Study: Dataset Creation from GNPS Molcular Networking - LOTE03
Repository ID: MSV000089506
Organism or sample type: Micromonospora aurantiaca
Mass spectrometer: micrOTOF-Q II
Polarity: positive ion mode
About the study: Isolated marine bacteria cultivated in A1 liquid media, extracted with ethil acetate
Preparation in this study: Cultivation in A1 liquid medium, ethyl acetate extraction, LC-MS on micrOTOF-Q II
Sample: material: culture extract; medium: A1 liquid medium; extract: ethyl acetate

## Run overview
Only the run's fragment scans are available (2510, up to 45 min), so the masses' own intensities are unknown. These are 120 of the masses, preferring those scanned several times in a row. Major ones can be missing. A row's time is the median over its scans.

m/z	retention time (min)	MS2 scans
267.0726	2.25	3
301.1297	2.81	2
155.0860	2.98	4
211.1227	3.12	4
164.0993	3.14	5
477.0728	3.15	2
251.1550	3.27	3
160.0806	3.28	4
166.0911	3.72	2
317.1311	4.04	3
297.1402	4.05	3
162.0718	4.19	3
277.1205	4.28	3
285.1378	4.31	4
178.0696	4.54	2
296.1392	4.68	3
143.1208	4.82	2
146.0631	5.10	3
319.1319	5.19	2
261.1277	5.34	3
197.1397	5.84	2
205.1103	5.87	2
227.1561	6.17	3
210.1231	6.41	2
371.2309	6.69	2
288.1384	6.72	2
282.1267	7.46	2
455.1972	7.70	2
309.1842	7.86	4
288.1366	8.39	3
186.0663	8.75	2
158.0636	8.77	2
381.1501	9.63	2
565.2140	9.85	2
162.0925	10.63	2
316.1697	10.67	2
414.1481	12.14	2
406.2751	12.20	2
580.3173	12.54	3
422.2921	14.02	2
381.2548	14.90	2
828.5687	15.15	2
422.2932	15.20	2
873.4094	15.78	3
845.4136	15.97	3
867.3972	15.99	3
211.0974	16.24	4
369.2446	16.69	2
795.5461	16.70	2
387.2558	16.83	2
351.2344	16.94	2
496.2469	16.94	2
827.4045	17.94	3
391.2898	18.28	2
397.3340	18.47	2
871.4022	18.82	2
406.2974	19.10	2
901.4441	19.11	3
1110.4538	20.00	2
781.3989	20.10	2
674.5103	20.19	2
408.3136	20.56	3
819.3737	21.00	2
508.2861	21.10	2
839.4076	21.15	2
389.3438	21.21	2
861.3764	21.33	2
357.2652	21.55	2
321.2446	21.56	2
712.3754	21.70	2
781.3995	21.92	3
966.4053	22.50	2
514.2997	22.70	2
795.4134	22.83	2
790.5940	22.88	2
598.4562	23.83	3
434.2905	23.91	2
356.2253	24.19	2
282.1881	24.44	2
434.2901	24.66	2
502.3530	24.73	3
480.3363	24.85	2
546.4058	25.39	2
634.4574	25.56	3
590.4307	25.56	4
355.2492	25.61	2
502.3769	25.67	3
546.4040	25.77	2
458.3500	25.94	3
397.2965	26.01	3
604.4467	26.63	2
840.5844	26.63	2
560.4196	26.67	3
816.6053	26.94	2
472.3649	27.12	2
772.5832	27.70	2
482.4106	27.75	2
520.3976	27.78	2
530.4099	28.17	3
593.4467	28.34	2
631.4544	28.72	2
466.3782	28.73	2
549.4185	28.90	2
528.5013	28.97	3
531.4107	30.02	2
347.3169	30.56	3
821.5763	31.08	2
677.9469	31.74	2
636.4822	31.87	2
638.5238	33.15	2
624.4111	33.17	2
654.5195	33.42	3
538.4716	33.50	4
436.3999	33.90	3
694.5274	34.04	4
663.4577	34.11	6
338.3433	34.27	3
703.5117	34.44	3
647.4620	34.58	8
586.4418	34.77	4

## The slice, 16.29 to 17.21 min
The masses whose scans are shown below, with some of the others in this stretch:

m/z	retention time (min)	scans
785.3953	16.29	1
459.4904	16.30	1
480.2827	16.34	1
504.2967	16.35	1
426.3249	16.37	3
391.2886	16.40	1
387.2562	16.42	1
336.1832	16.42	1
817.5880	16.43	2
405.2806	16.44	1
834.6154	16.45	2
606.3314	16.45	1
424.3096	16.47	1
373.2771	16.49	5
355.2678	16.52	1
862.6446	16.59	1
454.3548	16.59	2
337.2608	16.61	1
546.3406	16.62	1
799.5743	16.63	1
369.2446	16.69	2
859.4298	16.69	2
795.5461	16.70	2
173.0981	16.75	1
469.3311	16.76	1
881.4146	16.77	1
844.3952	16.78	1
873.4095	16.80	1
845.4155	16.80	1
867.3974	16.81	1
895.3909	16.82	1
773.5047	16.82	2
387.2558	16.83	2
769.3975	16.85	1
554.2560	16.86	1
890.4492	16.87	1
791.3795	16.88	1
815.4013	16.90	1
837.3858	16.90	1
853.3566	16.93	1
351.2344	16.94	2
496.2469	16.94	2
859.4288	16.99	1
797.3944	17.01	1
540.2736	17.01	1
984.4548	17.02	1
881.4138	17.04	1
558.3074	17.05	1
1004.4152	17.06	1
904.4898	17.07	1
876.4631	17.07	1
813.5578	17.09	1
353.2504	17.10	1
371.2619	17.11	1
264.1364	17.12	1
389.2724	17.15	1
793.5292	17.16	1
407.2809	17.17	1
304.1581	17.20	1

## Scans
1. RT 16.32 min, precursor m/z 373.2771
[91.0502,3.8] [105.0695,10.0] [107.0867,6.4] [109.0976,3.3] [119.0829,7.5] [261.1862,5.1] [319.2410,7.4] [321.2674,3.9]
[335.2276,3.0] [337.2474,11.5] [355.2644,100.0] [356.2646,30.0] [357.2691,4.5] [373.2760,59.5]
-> Likely formula C24H36O3 ([M+H]+, ion C24H37O3+). Class: Steroids and steroid derivatives.
Peak assignments:
  105.0695: C8H9+
  107.0867: C8H11+
  261.1862: C17H25O2+
  319.2410: C24H31+ (3 H2O lost)
  355.2644: C24H35O2+ (H2O lost)
  373.2760: C24H37O3+ (precursor)

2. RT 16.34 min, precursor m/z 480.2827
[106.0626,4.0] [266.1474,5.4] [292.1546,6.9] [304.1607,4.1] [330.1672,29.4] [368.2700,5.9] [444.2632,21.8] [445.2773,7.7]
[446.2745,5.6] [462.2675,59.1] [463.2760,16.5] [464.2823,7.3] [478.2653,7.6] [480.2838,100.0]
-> Losses from the precursor: H2O to 462.2675, 2 H2O to 444.2632. No formula scored well. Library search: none.

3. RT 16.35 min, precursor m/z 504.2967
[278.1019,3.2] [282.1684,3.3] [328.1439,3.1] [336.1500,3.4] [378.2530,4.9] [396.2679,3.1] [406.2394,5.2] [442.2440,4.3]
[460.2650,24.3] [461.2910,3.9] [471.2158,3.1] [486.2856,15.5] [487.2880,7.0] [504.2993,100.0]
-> Losses from the precursor: H2O to 486.2856, HNCO to 461.2910. No formula scored well. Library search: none.

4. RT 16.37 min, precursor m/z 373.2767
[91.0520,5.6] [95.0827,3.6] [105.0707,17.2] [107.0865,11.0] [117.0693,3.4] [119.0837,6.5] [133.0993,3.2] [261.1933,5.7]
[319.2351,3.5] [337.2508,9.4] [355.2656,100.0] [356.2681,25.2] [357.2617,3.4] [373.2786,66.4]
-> Ion formula C24H37O3+; adduct and structure open.
Peak assignments:
  105.0707: C8H9+
  107.0865: C8H11+
  337.2508: C24H33O+ (2 H2O lost)
  355.2656: C24H35O2+ (H2O lost)
  373.2786: C24H37O3+ (precursor)

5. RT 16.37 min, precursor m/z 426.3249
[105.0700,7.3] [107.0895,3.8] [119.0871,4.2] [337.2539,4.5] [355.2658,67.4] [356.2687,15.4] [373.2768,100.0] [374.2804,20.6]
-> Neutral formula C24H40O5 ([M+NH4]+); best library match cholic acid, SMILES CC(CCC(=O)O)C1CCC2C3C(O)CC4CC(O)CCC4(C)C3CC(O)C12C.
Peak assignments:
  105.0700: C8H9+
  119.0871: C9H11+
  337.2539: C24H33O+
  355.2658: C24H35O2+
  373.2768: C24H37O3+ (2 H2O + NH3 lost)

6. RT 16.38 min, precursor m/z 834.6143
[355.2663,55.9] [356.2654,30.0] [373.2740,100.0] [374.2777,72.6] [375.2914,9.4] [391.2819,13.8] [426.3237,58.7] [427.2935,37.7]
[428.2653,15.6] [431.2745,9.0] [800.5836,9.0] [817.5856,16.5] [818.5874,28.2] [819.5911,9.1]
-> Elutes with scan 5, and together they fit one molecule, C24H40O5, as [M+NH4]+ there and [2M+NH4]+ here. That would make the ion C48H84NO10+.
Peak assignments:
  355.2663: C24H35O2+
  373.2740: C24H37O3+
  375.2914: C24H39O3+
  391.2819: C24H39O4+
  426.3237: C24H44NO5+
  428.2653: C22H38NO7+
  431.2745: C33H35+
  817.5856: C48H81O10+ (NH3 lost)
  818.5874: C47H80NO10+ (CH4 lost)

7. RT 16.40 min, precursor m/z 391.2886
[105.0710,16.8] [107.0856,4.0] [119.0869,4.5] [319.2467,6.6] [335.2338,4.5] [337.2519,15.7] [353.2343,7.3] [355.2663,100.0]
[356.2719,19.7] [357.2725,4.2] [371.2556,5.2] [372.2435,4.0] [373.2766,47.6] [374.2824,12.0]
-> Elutes with scan 5, and together they fit one molecule, C24H40O5, as [M+NH4]+ there and [M+H-H2O]+ here. Likely cholic acid, CC(CCC(=O)O)C1CCC2C3C(O)CC4CC(O)CCC4(C)C3CC(O)C12C or a close isomer (C24H40O5, [M+H-H2O]+). Class: Steroids and steroid derivatives.
Peak assignments:
  105.0710: C8H9+
  107.0856: C8H11+
  119.0869: C9H11+
  337.2519: C24H33O+ (3 H2O lost)
  355.2663: C24H35O2+ (2 H2O lost)
  373.2766: C24H37O3+ (H2O lost)

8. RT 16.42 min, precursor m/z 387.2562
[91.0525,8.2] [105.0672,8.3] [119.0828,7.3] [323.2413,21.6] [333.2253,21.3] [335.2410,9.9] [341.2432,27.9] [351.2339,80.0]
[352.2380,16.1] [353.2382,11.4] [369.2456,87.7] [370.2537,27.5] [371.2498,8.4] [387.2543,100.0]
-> Likely formula C24H34O4 ([M+H]+, ion C24H35O4+).
Peak assignments:
  91.0525: C7H7+
  333.2253: C24H29O+ (3 H2O lost)
  351.2339: C24H31O2+ (2 H2O lost)
  369.2456: C24H33O3+ (H2O lost)
  387.2543: C24H35O4+ (precursor)
Possible structures for C24H34O4 [M+H]+ (probability):
  3,12-Dioxo-5beta-chol-14-en-24-oic Acid, CC(CCC(=O)O)C1CC=C2C3CCC4CC(=O)CCC4(C)C3CC(=O)C21C 0.15
  3,12-Dioxo-5beta-chol-8(14)-en-24-oic Acid, CC(CCC(=O)O)C1CCC2=C3CCC4CC(=O)CCC4(C)C3CC(=O)C21C 0.06
  3,12-Dioxochol-4-en-24-oic Acid, CC(CCC(=O)O)C1CCC2C3CCC4=CC(=O)CCC4(C)C3CC(=O)C12C 0.06
  not listed 0.73

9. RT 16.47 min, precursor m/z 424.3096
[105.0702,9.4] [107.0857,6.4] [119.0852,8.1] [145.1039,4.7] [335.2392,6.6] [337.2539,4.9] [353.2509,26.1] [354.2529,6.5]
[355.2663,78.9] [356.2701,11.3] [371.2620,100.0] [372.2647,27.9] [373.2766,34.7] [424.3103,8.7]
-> Tentative composition C24H42NO5+. A better scan would help confirm this.

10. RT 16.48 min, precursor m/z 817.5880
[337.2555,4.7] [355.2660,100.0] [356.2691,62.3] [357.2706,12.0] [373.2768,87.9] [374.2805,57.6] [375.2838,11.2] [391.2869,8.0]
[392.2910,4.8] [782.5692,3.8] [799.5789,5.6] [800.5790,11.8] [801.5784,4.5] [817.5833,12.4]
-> Appears at about the same time as scan 5, and the two masses fit one molecule, C24H40O5, as [M+NH4]+ there and [2M+H]+ here. That would make the ion C48H81O10+.
Peak assignments:
  355.2660: C24H35O2+
  373.2768: C24H37O3+
  391.2869: C24H39O4+
  799.5789: C48H79O9+ (H2O lost)
  817.5833: C48H81O10+ (precursor)

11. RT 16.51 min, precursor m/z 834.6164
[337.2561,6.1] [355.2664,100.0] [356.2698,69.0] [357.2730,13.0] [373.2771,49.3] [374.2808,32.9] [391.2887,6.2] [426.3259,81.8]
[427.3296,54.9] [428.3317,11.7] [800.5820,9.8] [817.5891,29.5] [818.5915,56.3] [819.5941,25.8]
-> Appears at about the same time as scan 5, and the two masses fit one molecule, C24H40O5, as [M+NH4]+ there and [2M+NH4]+ here. So this ion is probably C48H84NO10+.
Peak assignments:
  355.2664: C24H35O2+
  426.3259: C24H44NO5+
  817.5891: C48H81O10+ (NH3 lost)

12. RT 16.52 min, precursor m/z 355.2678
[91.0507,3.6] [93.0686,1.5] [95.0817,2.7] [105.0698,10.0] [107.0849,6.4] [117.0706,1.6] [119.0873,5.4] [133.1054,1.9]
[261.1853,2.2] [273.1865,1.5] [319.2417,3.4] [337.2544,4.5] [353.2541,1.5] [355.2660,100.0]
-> Tentative composition C24H35O2+.
Peak assignments:
  93.0686: C7H9+
  105.0698: C8H9+
  107.0849: C8H11+
  117.0706: C9H9+
  119.0873: C9H11+
  261.1853: C17H25O2+ (C7H10 lost)
  273.1865: C18H25O2+ (C6H10 lost)
  319.2417: C24H31+ (2 H2O lost)
  337.2544: C24H33O+ (H2O lost)
  355.2660: C24H35O2+ (precursor)

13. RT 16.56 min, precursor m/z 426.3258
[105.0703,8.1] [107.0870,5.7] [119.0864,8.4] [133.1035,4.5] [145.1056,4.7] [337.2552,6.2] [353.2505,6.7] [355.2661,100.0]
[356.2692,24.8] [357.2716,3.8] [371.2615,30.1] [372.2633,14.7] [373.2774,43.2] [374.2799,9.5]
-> cholic acid, CC(CCC(=O)O)C1CCC2C3C(O)CC4CC(O)CCC4(C)C3CC(O)C12C or a close isomer (C24H40O5, [M+NH4]+).
Peak assignments:
  105.0703: C8H9+
  107.0870: C8H11+
  119.0864: C9H11+
  337.2552: C24H33O+
  355.2661: C24H35O2+
  373.2774: C24H37O3+ (2 H2O + NH3 lost)
Possible structures for C24H40O5 [M+NH4]+ (probability):
  cholic acid, CC(CCC(=O)O)C1CCC2C3C(O)CC4CC(O)CCC4(C)C3CC(O)C12C 0.24
  Muricholic acid, CC(CCC(=O)O)C1CCC2C3C(O)C(O)C4CC(O)CCC4(C)C3CCC12C 0.10
  CC(CCC(=O)O)C1C(O)CC2C3C(O)CC4CCCCC4(C)C3CC(O)C21C 0.07
  CC(CCC(=O)O)C1CC(O)C2C3CCC4CC(O)CCC4(C)C3C(O)CC12C 0.05
  1,3,12-Trihydroxycholan-24-oic acid, CC(CCC(=O)O)C1CCC2C3CCC4CC(O)CC(O)C4(C)C3CC(O)C12C 0.04
  not listed 0.50

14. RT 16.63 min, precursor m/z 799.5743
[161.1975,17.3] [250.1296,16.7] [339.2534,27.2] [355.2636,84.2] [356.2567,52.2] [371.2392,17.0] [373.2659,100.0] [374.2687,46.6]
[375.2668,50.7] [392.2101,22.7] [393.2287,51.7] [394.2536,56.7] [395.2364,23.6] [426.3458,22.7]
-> Tentative composition C48H79O9+. This ion alone may not settle the call.
Peak assignments:
  339.2534: C20H35O4+
  355.2636: C24H35O2+
  375.2668: C27H35O+
  393.2287: C22H33O6+
  395.2364: C29H31O+

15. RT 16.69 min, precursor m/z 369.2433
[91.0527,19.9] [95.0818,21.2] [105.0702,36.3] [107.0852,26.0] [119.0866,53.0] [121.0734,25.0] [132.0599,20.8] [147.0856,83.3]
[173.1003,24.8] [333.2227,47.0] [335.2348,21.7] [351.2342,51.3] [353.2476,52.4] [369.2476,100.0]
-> Losses from the precursor: H2O to 351.2342, 2 H2O to 333.2227. No formula scored well. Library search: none.

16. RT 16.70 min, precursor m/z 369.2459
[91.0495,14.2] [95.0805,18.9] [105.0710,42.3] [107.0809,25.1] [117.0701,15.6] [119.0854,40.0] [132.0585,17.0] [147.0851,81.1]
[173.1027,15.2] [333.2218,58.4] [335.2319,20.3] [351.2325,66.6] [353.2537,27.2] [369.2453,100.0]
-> Losses from the precursor: H2O to 351.2325, 2 H2O to 333.2218. No formula scored well. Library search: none.

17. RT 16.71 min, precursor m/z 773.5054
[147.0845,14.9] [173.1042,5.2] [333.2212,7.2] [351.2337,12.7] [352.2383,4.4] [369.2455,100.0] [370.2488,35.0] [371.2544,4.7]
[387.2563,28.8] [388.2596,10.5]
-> Ion formula C48H69O8+; adduct and structure open. Class: Steroids and steroid derivatives.
Peak assignments:
  333.2212: C24H29O+
  351.2337: C24H31O2+
  387.2563: C24H35O4+

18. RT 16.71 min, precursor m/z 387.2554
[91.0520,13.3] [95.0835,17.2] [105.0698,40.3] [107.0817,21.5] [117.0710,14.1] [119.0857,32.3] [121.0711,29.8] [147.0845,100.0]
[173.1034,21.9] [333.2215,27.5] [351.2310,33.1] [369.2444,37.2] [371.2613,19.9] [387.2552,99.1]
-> Tentative composition C24H35O4+. A better scan would help confirm this.

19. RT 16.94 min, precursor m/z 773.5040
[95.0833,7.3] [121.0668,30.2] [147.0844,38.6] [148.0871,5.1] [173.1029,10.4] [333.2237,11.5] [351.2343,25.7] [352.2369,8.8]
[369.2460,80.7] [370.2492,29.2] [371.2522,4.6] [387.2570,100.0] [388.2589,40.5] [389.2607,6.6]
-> Ion formula C48H69O8+; adduct and structure open.
Peak assignments:
  121.0668: C8H9O+
  387.2570: C24H35O4+

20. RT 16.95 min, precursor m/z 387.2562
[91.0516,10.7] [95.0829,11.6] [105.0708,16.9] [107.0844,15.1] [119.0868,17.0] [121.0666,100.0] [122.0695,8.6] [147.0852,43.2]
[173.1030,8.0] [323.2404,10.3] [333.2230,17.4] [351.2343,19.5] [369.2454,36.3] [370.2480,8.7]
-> Ion formula C24H35O4+; adduct and structure open.
Peak assignments:
  105.0708: C8H9+
  107.0844: C8H11+
  119.0868: C9H11+
  121.0666: C8H9O+
  323.2404: C23H31O+ (CH2O2 + H2O lost)
  333.2230: C24H29O+ (3 H2O lost)
  351.2343: C24H31O2+ (2 H2O lost)
  369.2454: C24H33O3+ (H2O lost)

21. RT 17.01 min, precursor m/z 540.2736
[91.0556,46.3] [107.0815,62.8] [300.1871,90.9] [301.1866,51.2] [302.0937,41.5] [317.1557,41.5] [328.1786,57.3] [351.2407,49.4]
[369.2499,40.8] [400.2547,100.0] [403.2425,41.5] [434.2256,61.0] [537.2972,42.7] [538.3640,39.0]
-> No formula scored well. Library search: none.

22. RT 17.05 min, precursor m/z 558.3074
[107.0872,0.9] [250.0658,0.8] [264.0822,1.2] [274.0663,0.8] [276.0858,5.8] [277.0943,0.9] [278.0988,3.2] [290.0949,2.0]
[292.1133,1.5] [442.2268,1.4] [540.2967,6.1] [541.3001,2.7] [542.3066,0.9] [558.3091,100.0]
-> Tentative composition C29H45NNaO8+. A better scan would help confirm this.
Peak assignments:
  107.0872: C8H11+
  277.0943: C11H17O8+
  540.2967: C29H43NNaO7+ (H2O lost)
  558.3091: C29H45NNaO8+ (precursor)

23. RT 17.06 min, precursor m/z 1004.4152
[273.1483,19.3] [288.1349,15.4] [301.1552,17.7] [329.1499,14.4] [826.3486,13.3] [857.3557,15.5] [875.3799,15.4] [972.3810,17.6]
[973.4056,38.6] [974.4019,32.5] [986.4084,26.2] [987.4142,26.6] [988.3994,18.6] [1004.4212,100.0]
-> Losses from the precursor: H2O to 986.4084, CH2O to 974.4019, CH4O to 972.3810. No formula scored well. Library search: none.

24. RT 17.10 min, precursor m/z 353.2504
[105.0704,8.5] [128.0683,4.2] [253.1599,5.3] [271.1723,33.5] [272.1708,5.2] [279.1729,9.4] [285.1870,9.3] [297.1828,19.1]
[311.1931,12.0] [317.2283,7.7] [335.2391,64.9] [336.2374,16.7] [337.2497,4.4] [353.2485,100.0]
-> Ion formula C24H33O2+; adduct and structure open. Possibly formed in the source.
Peak assignments:
  105.0704: C8H9+
  253.1599: C18H21O+
  271.1723: C18H23O2+ (C6H10 lost)
  279.1729: C20H23O+ (C4H10O lost)
  285.1870: C19H25O2+ (C5H8 lost)
  297.1828: C20H25O2+ (C4H8 lost)
  317.2283: C24H29+ (2 H2O lost)
  335.2391: C24H31O+ (H2O lost)
  353.2485: C24H33O2+ (precursor)

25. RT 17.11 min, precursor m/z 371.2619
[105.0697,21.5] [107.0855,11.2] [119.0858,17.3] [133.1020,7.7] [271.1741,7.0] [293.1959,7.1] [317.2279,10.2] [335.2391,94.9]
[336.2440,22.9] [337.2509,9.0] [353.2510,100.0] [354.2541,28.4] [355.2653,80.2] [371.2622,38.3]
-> Ion formula C24H35O3+; adduct and structure open. Class: Steroids and steroid derivatives.
Peak assignments:
  105.0697: C8H9+
  107.0855: C8H11+
  119.0858: C9H11+
  133.1020: C10H13+
  317.2279: C24H29+ (3 H2O lost)
  335.2391: C24H31O+ (2 H2O lost)
  353.2510: C24H33O2+ (H2O lost)
  371.2622: C24H35O3+ (precursor)

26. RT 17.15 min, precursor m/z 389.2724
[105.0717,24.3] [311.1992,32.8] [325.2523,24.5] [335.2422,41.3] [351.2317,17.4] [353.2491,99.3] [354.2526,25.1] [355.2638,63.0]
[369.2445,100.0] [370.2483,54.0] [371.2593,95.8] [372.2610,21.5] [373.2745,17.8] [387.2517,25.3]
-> Ion formula C24H37O4+; adduct and structure open. Class: Steroids and steroid derivatives.
Peak assignments:
  105.0717: C8H9+
  311.1992: C21H27O2+
  325.2523: C23H33O+ (CH2O2 + H2O lost)
  353.2491: C24H33O2+ (2 H2O lost)
  371.2593: C24H35O3+ (H2O lost)

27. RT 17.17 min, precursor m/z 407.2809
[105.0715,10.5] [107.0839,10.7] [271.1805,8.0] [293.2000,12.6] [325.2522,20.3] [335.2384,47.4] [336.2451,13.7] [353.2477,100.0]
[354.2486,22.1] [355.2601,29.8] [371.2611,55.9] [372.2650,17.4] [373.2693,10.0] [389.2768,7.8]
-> Likely 3-alpha-7-beta-12-keto, CC(CCC(=O)O)C1CCC2C3C(O)CC4CC(O)CCC4(C)C3CC(=O)C12C or a close isomer (C24H38O5, [M+H]+).
Peak assignments:
  105.0715: C8H9+
  107.0839: C8H11+
  325.2522: C23H33O+
  335.2384: C24H31O+
  353.2477: C24H33O2+ (3 H2O lost)
  371.2611: C24H35O3+ (2 H2O lost)
Possible structures for C24H38O5 [M+H]+ (probability):
  3-alpha-7-beta-12-keto, CC(CCC(=O)O)C1CCC2C3C(O)CC4CC(O)CCC4(C)C3CC(=O)C12C 0.30
  3alpha,12beta-Dihydroxy-11-oxo-5beta-cholan-24-oic Acid, CC(CCC(=O)O)C1CCC2C3CCC4CC(O)CCC4(C)C3C(=O)C(O)C12C 0.04
  3alpha,9alpha-Dihydroxy-11-oxo-5beta-cholan-24-oic Acid, CC(CCC(=O)O)C1CCC2C3CCC4CC(O)CCC4(C)C3(O)C(=O)CC12C 0.03
  CC(CCC(=O)O)C1CCC2C3C(O)C(=O)C4CC(O)CCC4(C)C3CCC12C 0.03
  not listed 0.60

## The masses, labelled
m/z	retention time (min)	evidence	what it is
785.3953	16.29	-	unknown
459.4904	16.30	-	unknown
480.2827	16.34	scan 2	unknown
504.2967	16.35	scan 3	unknown
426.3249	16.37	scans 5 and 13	putatively cholic acid, C24H40O5 [M+NH4]+
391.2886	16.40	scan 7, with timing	probably [M+H-H2O]+ of the molecule that gives 426.3249 (putatively cholic acid)
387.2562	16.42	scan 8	probably C24H34O4 [M+H]+
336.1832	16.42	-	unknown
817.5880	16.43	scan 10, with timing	probably [2M+H]+ of the molecule that gives 426.3249 (putatively cholic acid)
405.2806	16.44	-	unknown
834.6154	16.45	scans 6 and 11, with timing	probably [2M+NH4]+ of the molecule that gives 426.3249 (putatively cholic acid)
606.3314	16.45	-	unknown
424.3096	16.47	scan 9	tentatively C24H42NO5+
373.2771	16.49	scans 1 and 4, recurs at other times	probably C24H36O3 [M+H]+ (perhaps background, or a peak's tail)
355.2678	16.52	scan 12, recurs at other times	tentatively C24H35O2+ (perhaps background, or a peak's tail)
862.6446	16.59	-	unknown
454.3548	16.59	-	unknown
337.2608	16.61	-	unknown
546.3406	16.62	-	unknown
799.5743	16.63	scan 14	tentatively C48H79O9+
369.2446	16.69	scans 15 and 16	unknown
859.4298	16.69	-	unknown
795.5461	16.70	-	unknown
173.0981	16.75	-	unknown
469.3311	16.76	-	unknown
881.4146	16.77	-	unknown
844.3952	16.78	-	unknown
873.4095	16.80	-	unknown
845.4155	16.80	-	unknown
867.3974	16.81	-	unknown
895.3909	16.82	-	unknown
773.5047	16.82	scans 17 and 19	C48H69O8+
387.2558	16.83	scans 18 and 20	tentatively C24H35O4+
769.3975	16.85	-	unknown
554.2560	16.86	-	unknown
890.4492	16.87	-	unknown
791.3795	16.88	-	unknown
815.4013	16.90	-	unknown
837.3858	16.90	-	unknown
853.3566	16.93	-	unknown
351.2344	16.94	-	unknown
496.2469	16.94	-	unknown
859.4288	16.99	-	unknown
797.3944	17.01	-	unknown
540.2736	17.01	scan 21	unknown
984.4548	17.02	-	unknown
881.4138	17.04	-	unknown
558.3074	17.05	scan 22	tentatively C29H45NNaO8+
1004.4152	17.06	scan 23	unknown
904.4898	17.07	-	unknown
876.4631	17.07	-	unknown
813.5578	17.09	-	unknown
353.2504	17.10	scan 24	C24H33O2+
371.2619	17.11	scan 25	C24H35O3+
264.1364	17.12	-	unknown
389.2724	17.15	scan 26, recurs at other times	C24H37O4+ (perhaps background, or a peak's tail)
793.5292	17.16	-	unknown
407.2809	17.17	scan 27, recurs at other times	likely 3-alpha-7-beta-12-keto or an isomer, C24H38O5 [M+H]+ (perhaps background, or a peak's tail)
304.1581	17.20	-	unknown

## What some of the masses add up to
- At 16.37 min, 4 masses probably come from one molecule, putatively cholic acid (C24H40O5): 426.3249 [M+NH4]+, 391.2886 [M+H-H2O]+, 817.5880 [2M+H]+ and 834.6154 [2M+NH4]+.